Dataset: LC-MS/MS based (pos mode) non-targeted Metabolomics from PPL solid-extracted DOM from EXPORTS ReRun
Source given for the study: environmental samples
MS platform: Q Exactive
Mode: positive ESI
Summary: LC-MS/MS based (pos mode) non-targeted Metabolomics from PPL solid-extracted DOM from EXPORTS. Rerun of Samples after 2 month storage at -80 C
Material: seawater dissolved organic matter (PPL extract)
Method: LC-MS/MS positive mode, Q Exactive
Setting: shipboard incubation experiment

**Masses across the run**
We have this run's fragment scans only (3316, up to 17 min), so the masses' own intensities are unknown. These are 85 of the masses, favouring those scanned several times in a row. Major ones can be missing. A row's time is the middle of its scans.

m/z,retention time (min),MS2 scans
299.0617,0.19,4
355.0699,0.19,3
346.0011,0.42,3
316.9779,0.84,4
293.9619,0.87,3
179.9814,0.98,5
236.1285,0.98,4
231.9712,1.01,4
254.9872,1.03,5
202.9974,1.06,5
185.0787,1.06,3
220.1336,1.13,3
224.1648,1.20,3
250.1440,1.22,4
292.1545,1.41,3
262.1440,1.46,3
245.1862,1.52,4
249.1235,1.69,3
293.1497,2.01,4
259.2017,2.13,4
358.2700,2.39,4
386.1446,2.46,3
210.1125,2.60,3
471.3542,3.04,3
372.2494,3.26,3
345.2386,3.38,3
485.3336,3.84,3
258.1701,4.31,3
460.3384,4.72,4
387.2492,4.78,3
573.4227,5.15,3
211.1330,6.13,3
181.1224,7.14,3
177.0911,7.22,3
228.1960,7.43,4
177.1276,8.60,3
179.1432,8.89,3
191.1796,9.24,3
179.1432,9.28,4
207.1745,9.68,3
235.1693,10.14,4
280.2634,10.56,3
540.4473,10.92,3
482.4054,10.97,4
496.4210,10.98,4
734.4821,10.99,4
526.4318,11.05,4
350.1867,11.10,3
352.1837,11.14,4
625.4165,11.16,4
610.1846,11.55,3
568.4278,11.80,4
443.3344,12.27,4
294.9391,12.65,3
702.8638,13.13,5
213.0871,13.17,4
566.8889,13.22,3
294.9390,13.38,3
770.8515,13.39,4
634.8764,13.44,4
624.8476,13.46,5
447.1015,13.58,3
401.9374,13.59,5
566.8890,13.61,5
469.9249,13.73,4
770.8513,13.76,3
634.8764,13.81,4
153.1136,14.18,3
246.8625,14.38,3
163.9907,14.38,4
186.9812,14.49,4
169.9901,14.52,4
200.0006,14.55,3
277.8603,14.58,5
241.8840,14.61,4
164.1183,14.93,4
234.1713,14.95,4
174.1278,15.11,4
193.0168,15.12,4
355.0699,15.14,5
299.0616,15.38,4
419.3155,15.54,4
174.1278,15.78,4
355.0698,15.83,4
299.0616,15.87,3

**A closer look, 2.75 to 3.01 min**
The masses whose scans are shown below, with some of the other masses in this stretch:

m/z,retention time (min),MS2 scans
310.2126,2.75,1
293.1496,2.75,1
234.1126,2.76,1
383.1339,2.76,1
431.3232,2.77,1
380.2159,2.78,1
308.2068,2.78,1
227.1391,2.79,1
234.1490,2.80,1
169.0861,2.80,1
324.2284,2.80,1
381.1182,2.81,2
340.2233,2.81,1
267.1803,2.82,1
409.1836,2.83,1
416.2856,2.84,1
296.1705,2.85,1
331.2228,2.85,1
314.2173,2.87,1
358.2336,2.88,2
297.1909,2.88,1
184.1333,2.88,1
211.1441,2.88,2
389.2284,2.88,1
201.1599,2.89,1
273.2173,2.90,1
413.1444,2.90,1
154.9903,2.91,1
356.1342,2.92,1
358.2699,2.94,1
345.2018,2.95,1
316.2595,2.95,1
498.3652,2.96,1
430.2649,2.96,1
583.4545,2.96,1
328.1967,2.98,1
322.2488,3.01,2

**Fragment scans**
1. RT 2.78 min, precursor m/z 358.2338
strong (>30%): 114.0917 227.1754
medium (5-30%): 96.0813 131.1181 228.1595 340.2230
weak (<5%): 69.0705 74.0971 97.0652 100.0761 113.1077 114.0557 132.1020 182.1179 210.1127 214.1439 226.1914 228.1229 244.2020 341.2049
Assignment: The ion is C17H32N3O5+.
Peaks:
74.0971 C4H12N+
96.0813 C6H10N+
114.0917 C6H12NO+
131.1181 C6H15N2O+
214.1439 C11H20NO3+ (loss of C6H12N2O2)
227.1754 C12H23N2O2+ (loss of C5H9NO3)
228.1595 C12H22NO3+ (loss of C5H10N2O2)

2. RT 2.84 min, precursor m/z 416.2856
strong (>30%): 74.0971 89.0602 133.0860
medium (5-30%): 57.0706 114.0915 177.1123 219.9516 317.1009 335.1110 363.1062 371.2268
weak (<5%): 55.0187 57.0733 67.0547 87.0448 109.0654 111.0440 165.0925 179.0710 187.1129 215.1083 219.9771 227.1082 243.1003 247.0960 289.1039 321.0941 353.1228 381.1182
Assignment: Best ion formula, uncertain: C18H42NO9+.
Peaks:
57.0706 C4H9+
89.0602 C4H9O2+
133.0860 C6H13O3+
177.1123 C8H17O4+

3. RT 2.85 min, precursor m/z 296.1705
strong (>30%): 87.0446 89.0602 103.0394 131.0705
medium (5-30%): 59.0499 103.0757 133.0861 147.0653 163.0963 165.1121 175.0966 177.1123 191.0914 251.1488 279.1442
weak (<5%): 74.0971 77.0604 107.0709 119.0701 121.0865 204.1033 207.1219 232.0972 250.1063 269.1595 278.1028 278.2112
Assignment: Tentatively 1,4,7,10,13,16-hexaoxacyclooctadecan-2-one, O=C1COCCOCCOCCOCCOCCO1 (C12H22O7, [M+NH4]+).
Peaks:
59.0499 C3H7O+
87.0446 C4H7O2+
89.0602 C4H9O2+
103.0394 C4H7O3+ (loss of C8H19NO4)
103.0757 C5H11O2+ (loss of C7H15NO5)
131.0705 C6H11O3+ (loss of C6H15NO4)
133.0861 C6H13O3+ (loss of C6H13NO4)
147.0653 C6H11O4+ (loss of C6H15NO3)
163.0963 C7H15O4+ (loss of C5H11NO3)
165.1121 C7H17O4+ (loss of C5H9NO3)
175.0966 C8H15O4+ (loss of C4H11NO3)
177.1123 C8H17O4+ (loss of C4H9NO3)
191.0914 C8H15O5+ (loss of C4H11NO2)
251.1488 C11H23O6+ (loss of CH3NO)
269.1595 C11H25O7+ (loss of HCN)
279.1442 C12H23O7+ (loss of NH3)
Chance of each structure for C12H22O7 [M+NH4]+:
1,4,7,10,13,16-hexaoxacyclooctadecan-2-one, O=C1COCCOCCOCCOCCOCCO1 (0.66)
other (0.34)

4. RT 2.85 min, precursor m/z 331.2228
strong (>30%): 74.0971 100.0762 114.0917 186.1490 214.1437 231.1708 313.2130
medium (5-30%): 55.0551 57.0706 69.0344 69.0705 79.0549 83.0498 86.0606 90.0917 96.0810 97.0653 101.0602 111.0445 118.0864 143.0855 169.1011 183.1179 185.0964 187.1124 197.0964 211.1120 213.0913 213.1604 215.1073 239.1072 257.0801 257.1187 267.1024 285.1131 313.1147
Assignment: Likely formula C16H30N2O5 ([M+H]+, ion C16H31N2O5+).
Peaks:
55.0551 C4H7+
57.0706 C4H9+
69.0344 C4H5O+
69.0705 C5H9+
74.0971 C4H12N+
79.0549 C6H7+
83.0498 C5H7O+
86.0606 C4H8NO+
90.0917 C4H12NO+
96.0810 C6H10N+
97.0653 C6H9O+
100.0762 C5H10NO+
101.0602 C5H9O2+
111.0445 C6H7O2+
114.0917 C6H12NO+
118.0864 C5H12NO2+
143.0855 C11H11+
169.1011 C13H13+
183.1179 C14H15+
185.0964 C13H13O+
186.1490 C10H20NO2+ (loss of C6H11NO3)
187.1124 C13H15O+
213.1604 C11H21N2O2+ (loss of C5H10O3)
214.1437 C11H20NO3+ (loss of C5H11NO2)
231.1708 C11H23N2O3+ (loss of C5H8O2)
313.2130 C16H29N2O4+ (loss of H2O)

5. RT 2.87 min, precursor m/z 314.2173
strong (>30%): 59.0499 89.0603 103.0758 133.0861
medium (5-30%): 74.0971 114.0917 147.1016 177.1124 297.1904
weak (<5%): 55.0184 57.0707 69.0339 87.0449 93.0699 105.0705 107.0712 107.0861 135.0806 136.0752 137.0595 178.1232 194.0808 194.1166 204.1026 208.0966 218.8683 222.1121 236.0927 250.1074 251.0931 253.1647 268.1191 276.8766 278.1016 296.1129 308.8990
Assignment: The ion is C13H32NO7+. Class: Organooxygen compounds.
Peaks:
59.0499 C3H7O+
89.0603 C4H9O2+
103.0758 C5H11O2+
133.0861 C6H13O3+
147.1016 C7H15O3+

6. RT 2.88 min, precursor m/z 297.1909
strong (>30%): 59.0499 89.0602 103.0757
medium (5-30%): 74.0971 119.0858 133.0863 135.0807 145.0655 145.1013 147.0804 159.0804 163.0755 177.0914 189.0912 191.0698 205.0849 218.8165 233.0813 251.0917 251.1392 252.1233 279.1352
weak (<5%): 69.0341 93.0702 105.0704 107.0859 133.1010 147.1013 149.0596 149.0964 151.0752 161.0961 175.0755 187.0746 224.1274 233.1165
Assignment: Likely formula C13H28O7 ([M+H]+, ion C13H29O7+).
Peaks:
59.0499 C3H7O+
89.0602 C4H9O2+
103.0757 C5H11O2+ (loss of C8H18O5)
105.0704 C8H9+
107.0859 C8H11+
119.0858 C9H11+
133.0863 C6H13O3+ (loss of C7H16O4)
133.1010 C10H13+
135.0807 C9H11O+
145.0655 C10H9O+
145.1013 C11H13+
147.0804 C10H11O+
147.1013 C7H15O3+ (loss of C6H14O4)
149.0596 C9H9O2+
149.0964 C10H13O+
151.0752 C9H11O2+
159.0804 C11H11O+
161.0961 C11H13O+
163.0755 C10H11O2+
Chance of each structure for C13H28O7 [M+H]+:
hexaethylene glycol monomethyl ether, COCCOCCOCCOCCOCCOCCO (0.50)
other (0.50)

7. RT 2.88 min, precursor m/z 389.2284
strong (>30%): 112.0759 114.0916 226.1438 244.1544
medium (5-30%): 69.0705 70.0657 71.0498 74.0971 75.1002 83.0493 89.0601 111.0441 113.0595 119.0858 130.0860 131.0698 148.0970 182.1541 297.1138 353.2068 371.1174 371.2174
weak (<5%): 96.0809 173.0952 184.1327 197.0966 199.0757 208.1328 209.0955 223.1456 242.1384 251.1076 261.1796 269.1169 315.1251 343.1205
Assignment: Likely formula C18H32N2O7 ([M+H]+, ion C18H33N2O7+).
Peaks:
69.0705 C5H9+
70.0657 C4H8N+
71.0498 C4H7O+
74.0971 C4H12N+
83.0493 C5H7O+
89.0601 C4H9O2+
96.0809 C6H10N+
111.0441 C6H7O2+
112.0759 C6H10NO+
113.0595 C6H9O2+
114.0916 C6H12NO+
119.0858 C9H11+
130.0860 C6H12NO2+
131.0698 C6H11O3+
148.0970 C6H14NO3+
182.1541 C11H20NO+
197.0966 C14H13O+
226.1438 C12H20NO3+ (loss of C6H13NO4)
244.1544 C12H22NO4+ (loss of C6H11NO3)

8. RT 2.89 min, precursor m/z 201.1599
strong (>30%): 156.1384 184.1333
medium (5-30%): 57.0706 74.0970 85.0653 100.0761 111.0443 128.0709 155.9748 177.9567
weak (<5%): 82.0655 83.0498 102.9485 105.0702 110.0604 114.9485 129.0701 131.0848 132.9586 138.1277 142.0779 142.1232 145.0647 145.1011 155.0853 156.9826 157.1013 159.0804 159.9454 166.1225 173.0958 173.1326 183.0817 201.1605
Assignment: Likely formula C10H20N2O2 ([M+H]+, ion C10H21N2O2+).
Peaks:
57.0706 C4H9+ (loss of C6H12N2O2)
74.0970 C4H12N+ (loss of C6H9NO2)
85.0653 C5H9O+ (loss of C5H12N2O)
100.0761 C5H10NO+ (loss of C5H11NO)
128.0709 C6H10NO2+ (loss of C4H11N)
156.1384 C9H18NO+ (loss of CH3NO)
184.1333 C10H18NO2+ (loss of NH3)
201.1605 C10H21N2O2+ precursor
Chance of each structure for C10H20N2O2 [M+H]+:
N'-butylhexanediamide, CCCCNC(=O)CCCCC(N)=O (0.27)
other (0.73)

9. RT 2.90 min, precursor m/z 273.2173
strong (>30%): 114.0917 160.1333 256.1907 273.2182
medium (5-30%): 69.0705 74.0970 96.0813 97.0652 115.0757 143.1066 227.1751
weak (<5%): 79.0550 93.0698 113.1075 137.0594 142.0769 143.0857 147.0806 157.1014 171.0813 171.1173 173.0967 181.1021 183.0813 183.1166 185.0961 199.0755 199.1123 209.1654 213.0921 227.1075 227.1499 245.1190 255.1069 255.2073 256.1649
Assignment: Likely formula C14H28N2O3 ([M+H]+, ion C14H29N2O3+). Class: Fatty Acyls.
Peaks:
69.0705 C5H9+
74.0970 C4H12N+ (loss of C10H17NO3)
79.0550 C6H7+
96.0813 C6H10N+ (loss of C8H19NO3)
97.0652 C6H9O+ (loss of C8H20N2O2)
114.0917 C6H12NO+ (loss of C8H17NO2)
115.0757 C6H11O2+ (loss of C8H18N2O)
143.1066 C8H15O2+ (loss of C6H14N2O)
160.1333 C8H18NO2+ (loss of C6H11NO)
256.1907 C14H26NO3+ (loss of NH3)
273.2182 C14H29N2O3+ precursor
Chance of each structure for C14H28N2O3 [M+H]+:
ethyl 6-(6-aminohexanoylamino)hexanoate, CCOC(=O)CCCCCNC(=O)CCCCCN (0.50)
other (0.50)

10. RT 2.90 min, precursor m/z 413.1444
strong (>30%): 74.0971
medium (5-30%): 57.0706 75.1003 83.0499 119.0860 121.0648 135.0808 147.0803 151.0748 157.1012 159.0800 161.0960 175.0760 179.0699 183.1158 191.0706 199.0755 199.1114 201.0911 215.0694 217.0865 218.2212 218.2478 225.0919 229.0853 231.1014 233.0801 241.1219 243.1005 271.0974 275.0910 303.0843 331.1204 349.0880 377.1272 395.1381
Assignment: Best ion formula, uncertain: C19H25O10+. Some main peaks are unassigned, so the spectrum may be mixed.

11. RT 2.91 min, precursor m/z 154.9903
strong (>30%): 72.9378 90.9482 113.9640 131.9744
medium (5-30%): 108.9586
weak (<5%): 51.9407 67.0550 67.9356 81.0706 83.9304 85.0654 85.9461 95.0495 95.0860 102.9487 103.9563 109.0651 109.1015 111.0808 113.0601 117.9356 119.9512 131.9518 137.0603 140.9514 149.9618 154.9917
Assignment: Reads as inorganic or metal-containing ion.

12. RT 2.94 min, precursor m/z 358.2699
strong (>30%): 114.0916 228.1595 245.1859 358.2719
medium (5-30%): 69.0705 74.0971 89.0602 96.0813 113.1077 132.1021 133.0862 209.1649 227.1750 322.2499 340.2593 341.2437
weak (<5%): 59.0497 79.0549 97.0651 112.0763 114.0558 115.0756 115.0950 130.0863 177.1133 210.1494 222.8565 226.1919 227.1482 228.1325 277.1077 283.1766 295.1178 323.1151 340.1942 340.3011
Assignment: [M+H]+ of C18H35N3O4, probably 6-[6-(6-aminohexanoylamino)hexanoylamino]hexanoic acid, NCCCCCC(=O)NCCCCCC(=O)NCCCCCC(=O)O.
Peaks:
69.0705 C5H9+
74.0971 C4H12N+
96.0813 C6H10N+
113.1077 C6H13N2+
114.0916 C6H12NO+
132.1021 C6H14NO2+
209.1649 C12H21N2O+ (loss of C6H15NO3)
228.1595 C12H22NO3+ (loss of C6H14N2O)
245.1859 C12H25N2O3+ (loss of C6H11NO)
322.2499 C18H32N3O2+ (loss of 2 H2O)
341.2437 C18H33N2O4+ (loss of NH3)
358.2719 C18H36N3O4+ precursor
Chance of each structure for C18H35N3O4 [M+H]+:
6-[6-(6-aminohexanoylamino)hexanoylamino]hexanoic acid, NCCCCCC(=O)NCCCCCC(=O)NCCCCCC(=O)O (0.70)
other (0.30)

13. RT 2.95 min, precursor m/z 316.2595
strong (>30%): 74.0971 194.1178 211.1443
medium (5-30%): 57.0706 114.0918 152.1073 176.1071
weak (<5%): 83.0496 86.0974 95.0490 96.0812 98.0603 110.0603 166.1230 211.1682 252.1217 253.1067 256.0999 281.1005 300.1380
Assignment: Small ions: 152.1073 C9H14NO+, 114.0918 C6H12NO+, 74.0971 C4H12N+. Tentative formulas, best first: C16H34N3O3+ 0.08. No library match.

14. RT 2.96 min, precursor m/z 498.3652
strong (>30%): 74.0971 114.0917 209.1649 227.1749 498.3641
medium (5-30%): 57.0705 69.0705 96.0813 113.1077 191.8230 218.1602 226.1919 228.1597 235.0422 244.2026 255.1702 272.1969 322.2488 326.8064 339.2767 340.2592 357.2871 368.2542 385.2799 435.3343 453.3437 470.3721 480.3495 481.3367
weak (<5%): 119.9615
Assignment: Best ion formula, uncertain: C25H48N5O5+.
Peaks:
57.0705 C4H9+
69.0705 C5H9+
74.0971 C4H12N+
96.0813 C6H10N+
113.1077 C6H13N2+
114.0917 C6H12NO+
209.1649 C12H21N2O+
226.1919 C12H24N3O+
228.1597 C12H22NO3+
244.2026 C12H26N3O2+
272.1969 C13H26N3O3+
339.2767 C18H35N4O2+ (loss of C7H13NO3)
357.2871 C18H37N4O3+ (loss of C7H11NO2)
435.3343 C24H43N4O3+ (loss of CH5NO2)
453.3437 C24H45N4O4+ (loss of CH3NO)
470.3721 C24H48N5O4+ (loss of CO)
498.3641 C25H48N5O5+ precursor

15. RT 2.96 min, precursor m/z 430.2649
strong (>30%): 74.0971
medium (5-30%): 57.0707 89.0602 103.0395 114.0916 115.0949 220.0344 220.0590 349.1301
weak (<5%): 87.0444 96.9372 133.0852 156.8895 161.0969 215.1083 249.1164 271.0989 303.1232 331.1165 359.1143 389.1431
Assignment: Best ion formula, uncertain: C18H40NO10+.
Peaks:
57.0707 C4H9+
89.0602 C4H9O2+
103.0395 C4H7O3+

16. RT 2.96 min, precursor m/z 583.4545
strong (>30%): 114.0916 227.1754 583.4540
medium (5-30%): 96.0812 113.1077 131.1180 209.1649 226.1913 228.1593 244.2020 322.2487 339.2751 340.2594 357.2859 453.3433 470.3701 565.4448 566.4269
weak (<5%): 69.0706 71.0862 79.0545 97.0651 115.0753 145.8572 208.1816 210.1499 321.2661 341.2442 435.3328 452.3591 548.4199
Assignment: Likely formula C30H58N6O5 ([M+H]+, ion C30H59N6O5+).
Peaks:
69.0706 C5H9+
96.0812 C6H10N+
113.1077 C6H13N2+
114.0916 C6H12NO+
131.1180 C6H15N2O+
209.1649 C12H21N2O+
226.1913 C12H24N3O+
227.1754 C12H23N2O2+
228.1593 C12H22NO3+
244.2020 C12H26N3O2+
322.2487 C16H30N6O+•
340.2594 C16H32N6O2+•
565.4448 C30H57N6O4+ (loss of H2O)
583.4540 C30H59N6O5+ precursor

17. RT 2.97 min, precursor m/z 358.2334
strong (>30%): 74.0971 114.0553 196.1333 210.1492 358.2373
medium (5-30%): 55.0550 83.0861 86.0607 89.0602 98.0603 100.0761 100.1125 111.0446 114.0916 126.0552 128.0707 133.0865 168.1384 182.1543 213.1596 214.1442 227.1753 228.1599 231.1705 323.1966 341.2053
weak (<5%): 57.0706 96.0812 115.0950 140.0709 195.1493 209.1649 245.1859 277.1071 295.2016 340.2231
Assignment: Likely formula C17H31N3O5 ([M+H]+, ion C17H32N3O5+).
Peaks:
55.0550 C4H7+
74.0971 C4H12N+
83.0861 C6H11+
86.0607 C4H8NO+
98.0603 C5H8NO+
100.0761 C5H10NO+
100.1125 C6H14N+
111.0446 C6H7O2+
114.0553 C5H8NO2+
114.0916 C6H12NO+
126.0552 C6H8NO2+
128.0707 C6H10NO2+
168.1384 C10H18NO+ (loss of C7H14N2O4)
182.1543 C11H20NO+ (loss of C6H12N2O4)
196.1333 C11H18NO2+ (loss of C6H14N2O3)
210.1492 C12H20NO2+ (loss of C5H12N2O3)
213.1596 C11H21N2O2+ (loss of C6H11NO3)
214.1442 C11H20NO3+ (loss of C6H12N2O2)
227.1753 C12H23N2O2+ (loss of C5H9NO3)
228.1599 C12H22NO3+ (loss of C5H10N2O2)
231.1705 C11H23N2O3+ (loss of C6H9NO2)
245.1859 C12H25N2O3+ (loss of C5H7NO2)
295.2016 C16H27N2O3+ (loss of CH5NO2)
323.1966 C17H27N2O4+ (loss of H2O + NH3)
358.2373 C17H32N3O5+ precursor

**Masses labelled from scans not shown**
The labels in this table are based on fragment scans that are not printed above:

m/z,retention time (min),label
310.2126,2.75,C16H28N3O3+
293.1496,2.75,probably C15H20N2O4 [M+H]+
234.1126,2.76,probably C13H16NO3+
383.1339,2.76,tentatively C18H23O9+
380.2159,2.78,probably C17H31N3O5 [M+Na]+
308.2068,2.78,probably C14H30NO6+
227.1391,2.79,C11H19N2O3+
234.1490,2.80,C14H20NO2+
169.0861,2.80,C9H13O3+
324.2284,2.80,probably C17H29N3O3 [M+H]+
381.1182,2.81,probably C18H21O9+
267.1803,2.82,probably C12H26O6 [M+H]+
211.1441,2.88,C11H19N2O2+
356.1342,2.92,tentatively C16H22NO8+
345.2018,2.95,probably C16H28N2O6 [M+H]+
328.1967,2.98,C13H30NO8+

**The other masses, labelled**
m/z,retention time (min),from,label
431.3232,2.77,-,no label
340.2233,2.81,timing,probably [M+H-H2O]+ of the molecule that gives 358.2336 (C17H31N3O5)
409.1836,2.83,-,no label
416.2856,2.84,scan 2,tentatively C18H42NO9+
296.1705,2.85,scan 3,"tentatively 1,4,7,10,13,16-hexaoxacyclooctadecan-2-one, C12H22O7 [M+NH4]+, usually a lab contaminant"
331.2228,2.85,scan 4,probably C16H30N2O5 [M+H]+
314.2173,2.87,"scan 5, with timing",probably [M+NH4]+ of the molecule that gives 297.1909 (C13H28O7)
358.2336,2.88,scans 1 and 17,probably C17H31N3O5 [M+H]+
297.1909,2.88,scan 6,probably C13H28O7 [M+H]+
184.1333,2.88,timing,probably [M+H-NH3]+ of the molecule that gives 201.1599 (C10H20N2O2)
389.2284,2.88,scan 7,probably C18H32N2O7 [M+H]+
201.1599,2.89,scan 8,probably C10H20N2O2 [M+H]+
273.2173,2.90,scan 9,probably C14H28N2O3 [M+H]+
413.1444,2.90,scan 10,tentatively C19H25O10+ (the spectrum may be mixed)
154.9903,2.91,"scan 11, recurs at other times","probably an inorganic or metal-containing ion (perhaps background, or a peak's tail)"
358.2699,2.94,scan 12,"likely 6-[6-(6-aminohexanoylamino)hexanoylamino]hexanoic acid, C18H35N3O4 [M+H]+, usually a lab contaminant"
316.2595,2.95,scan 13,no label
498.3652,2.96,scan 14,tentatively C25H48N5O5+
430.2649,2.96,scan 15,tentatively C18H40NO10+
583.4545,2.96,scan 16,probably C30H58N6O5 [M+H]+
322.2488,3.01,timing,"probably [M+H-2H2O]+ of the molecule that gives 358.2699 (C18H35N3O4), usually a lab contaminant"

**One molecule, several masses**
- At 2.88 min, 2 masses probably come from one molecule, C17H31N3O5: 358.2336 [M+H]+ and 340.2233 [M+H-H2O]+.
- At 2.88 min, 2 masses probably come from one molecule, C13H28O7: 297.1909 [M+H]+ and 314.2173 [M+NH4]+.
- At 2.89 min, 2 masses probably come from one molecule, C10H20N2O2: 201.1599 [M+H]+ and 184.1333 [M+H-NH3]+.
- At 2.94 min, 2 masses probably come from one molecule, likely 6-[6-(6-aminohexanoylamino)hexanoylamino]hexanoic acid (C18H35N3O4), usually a lab contaminant: 358.2699 [M+H]+ and 322.2488 [M+H-2H2O]+.